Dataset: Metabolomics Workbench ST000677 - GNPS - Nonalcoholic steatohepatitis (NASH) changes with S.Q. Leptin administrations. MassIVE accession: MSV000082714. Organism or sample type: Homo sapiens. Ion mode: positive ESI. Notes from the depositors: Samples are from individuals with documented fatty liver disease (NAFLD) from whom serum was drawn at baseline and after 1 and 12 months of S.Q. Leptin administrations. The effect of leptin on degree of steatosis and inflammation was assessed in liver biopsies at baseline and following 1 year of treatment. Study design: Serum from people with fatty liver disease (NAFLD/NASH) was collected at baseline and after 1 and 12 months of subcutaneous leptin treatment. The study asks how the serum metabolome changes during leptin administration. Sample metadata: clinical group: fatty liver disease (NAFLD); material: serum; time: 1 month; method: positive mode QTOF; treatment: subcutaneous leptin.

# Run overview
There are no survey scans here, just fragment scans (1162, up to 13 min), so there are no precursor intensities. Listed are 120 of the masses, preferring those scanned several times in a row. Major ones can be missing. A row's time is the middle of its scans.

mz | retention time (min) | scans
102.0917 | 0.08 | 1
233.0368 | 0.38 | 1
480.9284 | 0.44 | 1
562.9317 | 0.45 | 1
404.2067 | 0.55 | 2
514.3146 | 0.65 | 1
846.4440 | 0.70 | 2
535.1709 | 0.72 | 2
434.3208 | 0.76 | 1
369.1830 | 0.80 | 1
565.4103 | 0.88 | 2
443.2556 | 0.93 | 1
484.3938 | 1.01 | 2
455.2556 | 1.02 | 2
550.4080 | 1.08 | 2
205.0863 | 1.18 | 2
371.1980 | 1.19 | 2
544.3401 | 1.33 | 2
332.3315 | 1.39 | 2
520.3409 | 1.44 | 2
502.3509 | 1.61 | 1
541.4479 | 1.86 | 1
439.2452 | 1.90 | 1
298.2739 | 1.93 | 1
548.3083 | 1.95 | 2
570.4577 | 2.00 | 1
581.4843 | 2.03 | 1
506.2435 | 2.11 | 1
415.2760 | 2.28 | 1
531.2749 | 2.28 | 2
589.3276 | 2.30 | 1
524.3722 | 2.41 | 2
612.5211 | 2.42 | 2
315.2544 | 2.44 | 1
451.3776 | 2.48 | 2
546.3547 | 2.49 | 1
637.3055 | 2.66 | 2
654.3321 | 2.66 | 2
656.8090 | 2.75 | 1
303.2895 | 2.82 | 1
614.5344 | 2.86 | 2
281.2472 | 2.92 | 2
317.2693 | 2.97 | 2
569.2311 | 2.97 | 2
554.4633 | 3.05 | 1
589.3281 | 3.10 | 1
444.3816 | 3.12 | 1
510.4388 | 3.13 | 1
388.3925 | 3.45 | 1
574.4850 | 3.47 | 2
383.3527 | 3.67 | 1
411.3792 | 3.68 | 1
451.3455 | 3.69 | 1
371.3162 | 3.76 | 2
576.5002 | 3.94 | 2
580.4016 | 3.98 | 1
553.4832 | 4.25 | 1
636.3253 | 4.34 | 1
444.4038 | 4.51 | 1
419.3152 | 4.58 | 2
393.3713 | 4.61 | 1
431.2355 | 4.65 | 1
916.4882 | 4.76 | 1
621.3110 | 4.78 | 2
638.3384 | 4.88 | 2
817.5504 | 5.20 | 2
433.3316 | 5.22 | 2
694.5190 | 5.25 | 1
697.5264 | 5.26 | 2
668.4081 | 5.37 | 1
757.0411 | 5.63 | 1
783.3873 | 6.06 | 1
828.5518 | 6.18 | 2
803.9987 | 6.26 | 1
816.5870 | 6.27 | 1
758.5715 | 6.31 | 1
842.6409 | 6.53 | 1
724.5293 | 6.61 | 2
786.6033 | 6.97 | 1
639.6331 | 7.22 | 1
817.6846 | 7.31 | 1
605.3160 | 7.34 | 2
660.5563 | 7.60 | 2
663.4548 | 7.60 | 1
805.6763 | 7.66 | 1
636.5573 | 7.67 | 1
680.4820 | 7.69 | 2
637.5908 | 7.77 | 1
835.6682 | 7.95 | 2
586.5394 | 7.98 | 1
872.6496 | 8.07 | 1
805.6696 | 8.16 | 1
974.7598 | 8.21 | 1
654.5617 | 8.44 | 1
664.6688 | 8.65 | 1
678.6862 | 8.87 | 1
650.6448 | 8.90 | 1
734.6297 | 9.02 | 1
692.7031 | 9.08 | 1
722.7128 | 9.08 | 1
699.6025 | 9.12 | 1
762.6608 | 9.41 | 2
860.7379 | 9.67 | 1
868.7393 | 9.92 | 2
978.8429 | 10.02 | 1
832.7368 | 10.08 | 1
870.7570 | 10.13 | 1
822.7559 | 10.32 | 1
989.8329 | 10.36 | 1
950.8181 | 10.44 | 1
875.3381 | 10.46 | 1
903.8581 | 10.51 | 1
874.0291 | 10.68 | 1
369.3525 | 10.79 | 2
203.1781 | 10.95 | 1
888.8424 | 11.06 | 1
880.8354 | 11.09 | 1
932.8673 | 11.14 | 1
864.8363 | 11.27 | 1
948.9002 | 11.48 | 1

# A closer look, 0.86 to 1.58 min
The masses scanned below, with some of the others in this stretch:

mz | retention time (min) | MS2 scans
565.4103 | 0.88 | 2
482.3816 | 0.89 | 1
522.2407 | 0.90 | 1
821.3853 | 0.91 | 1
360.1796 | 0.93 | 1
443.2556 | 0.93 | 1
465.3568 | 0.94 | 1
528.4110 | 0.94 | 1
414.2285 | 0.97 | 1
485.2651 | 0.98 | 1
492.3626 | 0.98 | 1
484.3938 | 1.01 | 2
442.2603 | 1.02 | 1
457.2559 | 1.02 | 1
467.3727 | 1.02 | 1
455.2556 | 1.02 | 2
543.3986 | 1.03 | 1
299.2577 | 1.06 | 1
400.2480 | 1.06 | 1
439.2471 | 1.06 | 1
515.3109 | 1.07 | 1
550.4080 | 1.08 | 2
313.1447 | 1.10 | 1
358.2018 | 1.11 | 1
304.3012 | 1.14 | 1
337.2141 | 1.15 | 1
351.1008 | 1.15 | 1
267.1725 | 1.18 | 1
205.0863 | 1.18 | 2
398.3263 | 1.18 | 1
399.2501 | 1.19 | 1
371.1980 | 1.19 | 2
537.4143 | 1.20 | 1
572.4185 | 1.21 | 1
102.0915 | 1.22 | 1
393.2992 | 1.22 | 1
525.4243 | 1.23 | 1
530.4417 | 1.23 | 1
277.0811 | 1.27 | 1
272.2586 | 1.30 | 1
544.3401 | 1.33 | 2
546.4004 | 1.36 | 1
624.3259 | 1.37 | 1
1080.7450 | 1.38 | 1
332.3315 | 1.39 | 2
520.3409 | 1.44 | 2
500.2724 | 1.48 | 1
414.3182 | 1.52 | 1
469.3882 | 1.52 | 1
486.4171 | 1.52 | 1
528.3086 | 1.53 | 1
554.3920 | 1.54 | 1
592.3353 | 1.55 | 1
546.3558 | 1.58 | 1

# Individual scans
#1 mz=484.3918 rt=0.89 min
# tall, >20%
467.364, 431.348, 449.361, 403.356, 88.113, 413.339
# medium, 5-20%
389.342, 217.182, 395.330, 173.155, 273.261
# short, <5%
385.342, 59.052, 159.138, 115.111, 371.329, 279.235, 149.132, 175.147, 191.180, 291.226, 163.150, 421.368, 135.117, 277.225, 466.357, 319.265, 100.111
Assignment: Best ion formula, uncertain: C28H52NO5+. The selected precursor is its M+2 isotope peak.

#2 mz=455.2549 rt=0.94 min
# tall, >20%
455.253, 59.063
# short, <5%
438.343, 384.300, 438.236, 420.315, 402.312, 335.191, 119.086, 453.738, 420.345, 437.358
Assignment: Ion formula C26H35N2O5+; adduct and structure open. Another ion of the same compound would help confirm this.

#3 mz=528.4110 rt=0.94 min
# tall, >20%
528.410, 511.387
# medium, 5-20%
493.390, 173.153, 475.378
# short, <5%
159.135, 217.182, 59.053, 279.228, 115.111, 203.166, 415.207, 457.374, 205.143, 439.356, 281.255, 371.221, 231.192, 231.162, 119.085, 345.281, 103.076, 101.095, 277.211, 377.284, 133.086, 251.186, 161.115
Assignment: Best ion formula, uncertain: C26H58NO9+. This scan alone may not settle the call.

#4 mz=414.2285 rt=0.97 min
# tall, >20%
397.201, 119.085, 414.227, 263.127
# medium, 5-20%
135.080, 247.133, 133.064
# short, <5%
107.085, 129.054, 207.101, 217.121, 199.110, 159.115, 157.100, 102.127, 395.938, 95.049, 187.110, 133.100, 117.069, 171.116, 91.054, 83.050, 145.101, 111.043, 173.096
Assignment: Ion C24H32NO5+, likely [M+NH4]+ of C24H28O5; structure open. Confidence 0.88.
Peak formulas, by exact mass:
- 414.227 = C24H32NO5+ (precursor)
- 397.201 = C24H29O5+ (NH3 lost)
- 263.127 = C15H19O4+
- 247.133 = C15H19O3+
- 135.080 = C9H11O+
- 133.064 = C9H9O+
- 119.085 = C9H11+
- 107.085 = C8H11+

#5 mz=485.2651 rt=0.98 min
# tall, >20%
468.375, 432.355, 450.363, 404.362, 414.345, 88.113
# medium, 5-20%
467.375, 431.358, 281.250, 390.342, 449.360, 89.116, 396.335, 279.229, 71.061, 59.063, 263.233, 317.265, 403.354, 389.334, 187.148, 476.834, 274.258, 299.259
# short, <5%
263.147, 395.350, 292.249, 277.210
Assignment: Fragments with one fitting formula: 88.113 C5H14N+, 71.061 C3H7N2+.

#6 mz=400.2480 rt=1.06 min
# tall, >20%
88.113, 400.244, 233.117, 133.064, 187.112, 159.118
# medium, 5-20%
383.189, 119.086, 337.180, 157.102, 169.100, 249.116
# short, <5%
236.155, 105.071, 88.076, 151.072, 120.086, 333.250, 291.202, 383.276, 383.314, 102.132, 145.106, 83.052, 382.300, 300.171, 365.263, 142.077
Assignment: Fragments with one fitting formula: 169.100 C13H13+, 157.102 C12H13+, 119.086 C9H11+, 88.113 C5H14N+.

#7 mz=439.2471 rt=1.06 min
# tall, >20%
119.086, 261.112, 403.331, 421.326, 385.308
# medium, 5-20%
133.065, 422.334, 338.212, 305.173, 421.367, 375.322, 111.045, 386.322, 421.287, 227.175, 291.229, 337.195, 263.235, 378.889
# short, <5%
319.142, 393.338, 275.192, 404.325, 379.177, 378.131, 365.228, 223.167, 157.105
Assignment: Fragments with one fitting formula: 119.086 C9H11+, 111.045 C6H7O2+.

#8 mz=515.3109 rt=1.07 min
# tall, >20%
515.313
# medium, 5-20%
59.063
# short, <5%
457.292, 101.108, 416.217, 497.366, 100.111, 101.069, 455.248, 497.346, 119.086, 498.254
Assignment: Fragments with one fitting formula: 119.086 C9H11+, 101.108 C5H13N2+.

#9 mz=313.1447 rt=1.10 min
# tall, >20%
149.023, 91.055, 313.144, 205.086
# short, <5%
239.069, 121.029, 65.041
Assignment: [M+H]+ of C19H20O4; probably Benzyl butyl phthalate, CCCCOC(=O)c1ccccc1C(=O)OCc1ccccc1 or a near isomer. Confidence 0.81. Class: Benzene and substituted derivatives.
Peak formulas, by exact mass:
- 313.144 = C19H21O4+ (precursor)
- 239.069 = C15H11O3+ (C4H10O lost)
- 205.086 = C12H13O3+
- 149.023 = C8H5O3+
- 91.055 = C7H7+
Chance of each structure for C19H20O4 [M+H]+:
- 45% Benzyl butyl phthalate, CCCCOC(=O)c1ccccc1C(=O)OCc1ccccc1
- 55% none of these

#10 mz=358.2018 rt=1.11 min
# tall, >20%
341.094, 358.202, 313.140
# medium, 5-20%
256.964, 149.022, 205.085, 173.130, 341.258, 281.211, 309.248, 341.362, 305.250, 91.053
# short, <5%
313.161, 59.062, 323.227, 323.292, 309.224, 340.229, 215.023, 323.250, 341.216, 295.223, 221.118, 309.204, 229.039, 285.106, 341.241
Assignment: Best ion formula, uncertain: C21H28NO4+. The call may need more than this one scan. Some main peaks are unassigned, so the spectrum may be mixed.

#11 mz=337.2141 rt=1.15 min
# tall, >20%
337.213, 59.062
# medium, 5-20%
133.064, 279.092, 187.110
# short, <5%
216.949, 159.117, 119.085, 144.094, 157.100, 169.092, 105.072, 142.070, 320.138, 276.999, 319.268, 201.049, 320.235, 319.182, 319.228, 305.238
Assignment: Best ion formula, uncertain: C18H34KO3+. Another ion of the same compound would help confirm this.

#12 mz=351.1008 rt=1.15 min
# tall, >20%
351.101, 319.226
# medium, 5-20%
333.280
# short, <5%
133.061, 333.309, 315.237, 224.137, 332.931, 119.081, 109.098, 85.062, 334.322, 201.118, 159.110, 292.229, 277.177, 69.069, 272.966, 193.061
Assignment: Comes out with scan 9, and together they fit one molecule, C19H20O4, as [M+H]+ there and [M+K]+ here. The ion is then C19H20KO4+.

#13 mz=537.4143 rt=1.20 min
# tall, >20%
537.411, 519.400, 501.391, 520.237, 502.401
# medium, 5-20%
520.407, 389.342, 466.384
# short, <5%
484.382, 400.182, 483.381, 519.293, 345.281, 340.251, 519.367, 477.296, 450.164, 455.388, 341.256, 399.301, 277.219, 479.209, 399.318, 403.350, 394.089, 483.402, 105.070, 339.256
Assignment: Mass differences fit 2 H2O to 501.391, 3 H2O to 483.381. Fragments with one fitting formula: 105.070 C8H9+.

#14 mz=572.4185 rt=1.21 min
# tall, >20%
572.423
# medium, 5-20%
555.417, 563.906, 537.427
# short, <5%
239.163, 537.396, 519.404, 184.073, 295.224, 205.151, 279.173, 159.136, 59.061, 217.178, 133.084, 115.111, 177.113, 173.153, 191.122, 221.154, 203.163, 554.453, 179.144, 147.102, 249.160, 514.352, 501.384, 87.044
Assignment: Fragments with one fitting formula: 147.102 C7H15O3+, 87.044 C4H7O2+.

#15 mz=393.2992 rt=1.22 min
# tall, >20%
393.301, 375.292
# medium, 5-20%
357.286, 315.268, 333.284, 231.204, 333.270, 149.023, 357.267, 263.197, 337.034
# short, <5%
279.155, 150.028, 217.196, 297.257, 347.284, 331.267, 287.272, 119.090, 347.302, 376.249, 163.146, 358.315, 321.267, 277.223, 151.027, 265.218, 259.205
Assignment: Best ion formula, uncertain: C24H41O4+.

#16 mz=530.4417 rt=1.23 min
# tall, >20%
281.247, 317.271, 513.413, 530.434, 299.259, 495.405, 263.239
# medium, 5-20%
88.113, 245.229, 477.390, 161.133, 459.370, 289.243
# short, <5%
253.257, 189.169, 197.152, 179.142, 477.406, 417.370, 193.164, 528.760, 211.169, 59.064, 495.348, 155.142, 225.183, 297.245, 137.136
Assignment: Ion C30H60NO6+, likely [M+NH4]+ of C30H56O6; structure open. Confidence 0.83.
Peak formulas, by exact mass:
- 513.413 = C30H57O6+ (NH3 lost)
- 495.405 = C30H55O5+ (H2O + NH3 lost)
- 299.259 = C18H35O3+
- 281.247 = C18H33O2+
- 161.133 = C12H17+

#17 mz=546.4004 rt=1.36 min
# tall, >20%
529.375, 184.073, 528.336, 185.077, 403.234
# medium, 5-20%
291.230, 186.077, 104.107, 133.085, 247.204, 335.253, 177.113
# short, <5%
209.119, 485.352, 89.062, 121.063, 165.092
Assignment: Mass differences fit NH3 to 529.375. Fragments with one fitting formula: 104.107 C5H14NO+.

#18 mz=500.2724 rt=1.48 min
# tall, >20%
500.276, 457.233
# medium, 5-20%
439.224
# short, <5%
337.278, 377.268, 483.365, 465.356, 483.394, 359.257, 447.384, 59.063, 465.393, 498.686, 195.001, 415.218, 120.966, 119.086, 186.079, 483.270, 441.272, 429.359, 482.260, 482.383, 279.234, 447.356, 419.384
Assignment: Tentatively the lipid LPE 18:2 (C23H44NO7P, [M+Na]+). Confidence 0.51.
Peak formulas, by exact mass:
- 500.276 = C23H44NNaO7P+ (precursor)
- 457.233 = C21H39NaO7P+ (C2H5N lost)
- 439.224 = C21H37NaO6P+ (C2H7NO lost)

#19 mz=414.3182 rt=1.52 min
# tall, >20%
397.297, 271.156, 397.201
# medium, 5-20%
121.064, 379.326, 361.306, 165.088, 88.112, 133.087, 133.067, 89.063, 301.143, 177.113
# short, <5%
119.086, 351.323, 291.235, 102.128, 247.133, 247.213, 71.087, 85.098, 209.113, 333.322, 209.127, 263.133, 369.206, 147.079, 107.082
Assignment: Fragments with one fitting formula: 133.087 C6H13O3+, 88.112 C5H14N+.

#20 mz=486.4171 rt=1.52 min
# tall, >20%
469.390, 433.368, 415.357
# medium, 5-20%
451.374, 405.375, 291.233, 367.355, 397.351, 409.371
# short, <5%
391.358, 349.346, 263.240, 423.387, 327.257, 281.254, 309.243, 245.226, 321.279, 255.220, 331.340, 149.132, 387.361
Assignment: Candidate ion formulas, none certain: C28H56NO5+ 0.87. The first would be C28H52O5 as [M+NH4]+. If C28H56NO5+: assigned product ions: 469.390 C28H53O5+, 433.368 C28H49O3+, 415.357 C28H47O2+, 405.375 C27H49O2+, 391.358 C26H47O2+, 367.355 C24H47O2+. Mass differences fit NH3 to 469.390.

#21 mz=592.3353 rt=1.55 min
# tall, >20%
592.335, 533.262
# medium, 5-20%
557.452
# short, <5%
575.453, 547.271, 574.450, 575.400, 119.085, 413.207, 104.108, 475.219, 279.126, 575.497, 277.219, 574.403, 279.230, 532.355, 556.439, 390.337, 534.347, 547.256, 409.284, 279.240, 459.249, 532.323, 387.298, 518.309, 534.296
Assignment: Ion C30H52NNaO7P+, likely [M+Na]+ of C30H52NO7P; structure open. This scan alone may not settle the call. Confidence 0.72.
Peak formulas, by exact mass:
- 592.335 = C30H52NNaO7P+ (precursor)
- 533.262 = C27H43NaO7P+ (C3H9N lost)
- 390.337 = C25H44NO2+
- 387.298 = C20H45NaO3P+
- 119.085 = C9H11+

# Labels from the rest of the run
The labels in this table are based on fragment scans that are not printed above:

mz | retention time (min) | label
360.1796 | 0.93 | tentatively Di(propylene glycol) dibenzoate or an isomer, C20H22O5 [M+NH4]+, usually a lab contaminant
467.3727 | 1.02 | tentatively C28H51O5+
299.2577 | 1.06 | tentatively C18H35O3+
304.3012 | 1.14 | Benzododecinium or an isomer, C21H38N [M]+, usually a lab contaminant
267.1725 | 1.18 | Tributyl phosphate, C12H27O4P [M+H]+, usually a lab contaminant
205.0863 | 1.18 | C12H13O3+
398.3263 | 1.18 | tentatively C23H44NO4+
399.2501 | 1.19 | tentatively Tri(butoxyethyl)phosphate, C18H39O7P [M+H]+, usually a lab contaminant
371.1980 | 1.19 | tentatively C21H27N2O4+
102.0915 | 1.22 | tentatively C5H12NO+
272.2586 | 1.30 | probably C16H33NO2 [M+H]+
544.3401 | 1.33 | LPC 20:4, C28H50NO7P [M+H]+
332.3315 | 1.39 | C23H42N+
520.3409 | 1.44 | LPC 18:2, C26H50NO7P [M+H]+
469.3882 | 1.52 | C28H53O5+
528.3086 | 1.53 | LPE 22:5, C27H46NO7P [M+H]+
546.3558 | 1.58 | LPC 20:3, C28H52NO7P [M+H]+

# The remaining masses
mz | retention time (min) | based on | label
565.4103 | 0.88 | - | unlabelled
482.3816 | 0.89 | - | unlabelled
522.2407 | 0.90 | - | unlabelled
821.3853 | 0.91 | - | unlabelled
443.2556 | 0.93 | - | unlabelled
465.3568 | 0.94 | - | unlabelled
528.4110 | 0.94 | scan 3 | tentatively C26H58NO9+
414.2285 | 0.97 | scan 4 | probably C24H28O5 [M+NH4]+
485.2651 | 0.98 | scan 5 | unlabelled
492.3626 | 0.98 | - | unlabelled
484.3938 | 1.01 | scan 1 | perhaps an isotope peak of C28H52NO5+
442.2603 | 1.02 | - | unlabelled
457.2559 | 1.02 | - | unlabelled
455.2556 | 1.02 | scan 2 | probably C26H35N2O5+
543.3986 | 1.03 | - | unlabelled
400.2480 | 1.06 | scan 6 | unlabelled
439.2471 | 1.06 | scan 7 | unlabelled
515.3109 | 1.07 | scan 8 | unlabelled
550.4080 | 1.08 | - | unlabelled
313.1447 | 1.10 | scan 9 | likely Benzyl butyl phthalate or an isomer, C19H20O4 [M+H]+, usually a lab contaminant
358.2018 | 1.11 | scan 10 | tentatively C21H28NO4+ (the spectrum may be mixed)
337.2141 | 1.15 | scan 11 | tentatively C18H34KO3+
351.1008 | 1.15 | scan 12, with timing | probably [M+K]+ of the molecule that gives 313.1447 (likely Benzyl butyl phthalate or an isomer), usually a lab contaminant
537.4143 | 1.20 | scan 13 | unlabelled
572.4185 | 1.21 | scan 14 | unlabelled
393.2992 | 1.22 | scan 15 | tentatively C24H41O4+
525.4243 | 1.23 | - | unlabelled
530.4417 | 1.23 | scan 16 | probably C30H56O6 [M+NH4]+
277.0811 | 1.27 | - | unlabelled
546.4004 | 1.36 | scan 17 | unlabelled
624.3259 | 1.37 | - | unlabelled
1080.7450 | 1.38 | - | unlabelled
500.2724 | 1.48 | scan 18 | tentatively LPE 18:2, C23H44NO7P [M+Na]+
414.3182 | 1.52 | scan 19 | unlabelled
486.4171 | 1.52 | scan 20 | unlabelled
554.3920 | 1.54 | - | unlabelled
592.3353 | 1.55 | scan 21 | probably C30H52NO7P [M+Na]+

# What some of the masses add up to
- At 1.10 min, 2 masses probably come from one molecule, likely Benzyl butyl phthalate or an isomer (C19H20O4), usually a lab contaminant: 313.1447 [M+H]+ and 351.1008 [M+K]+.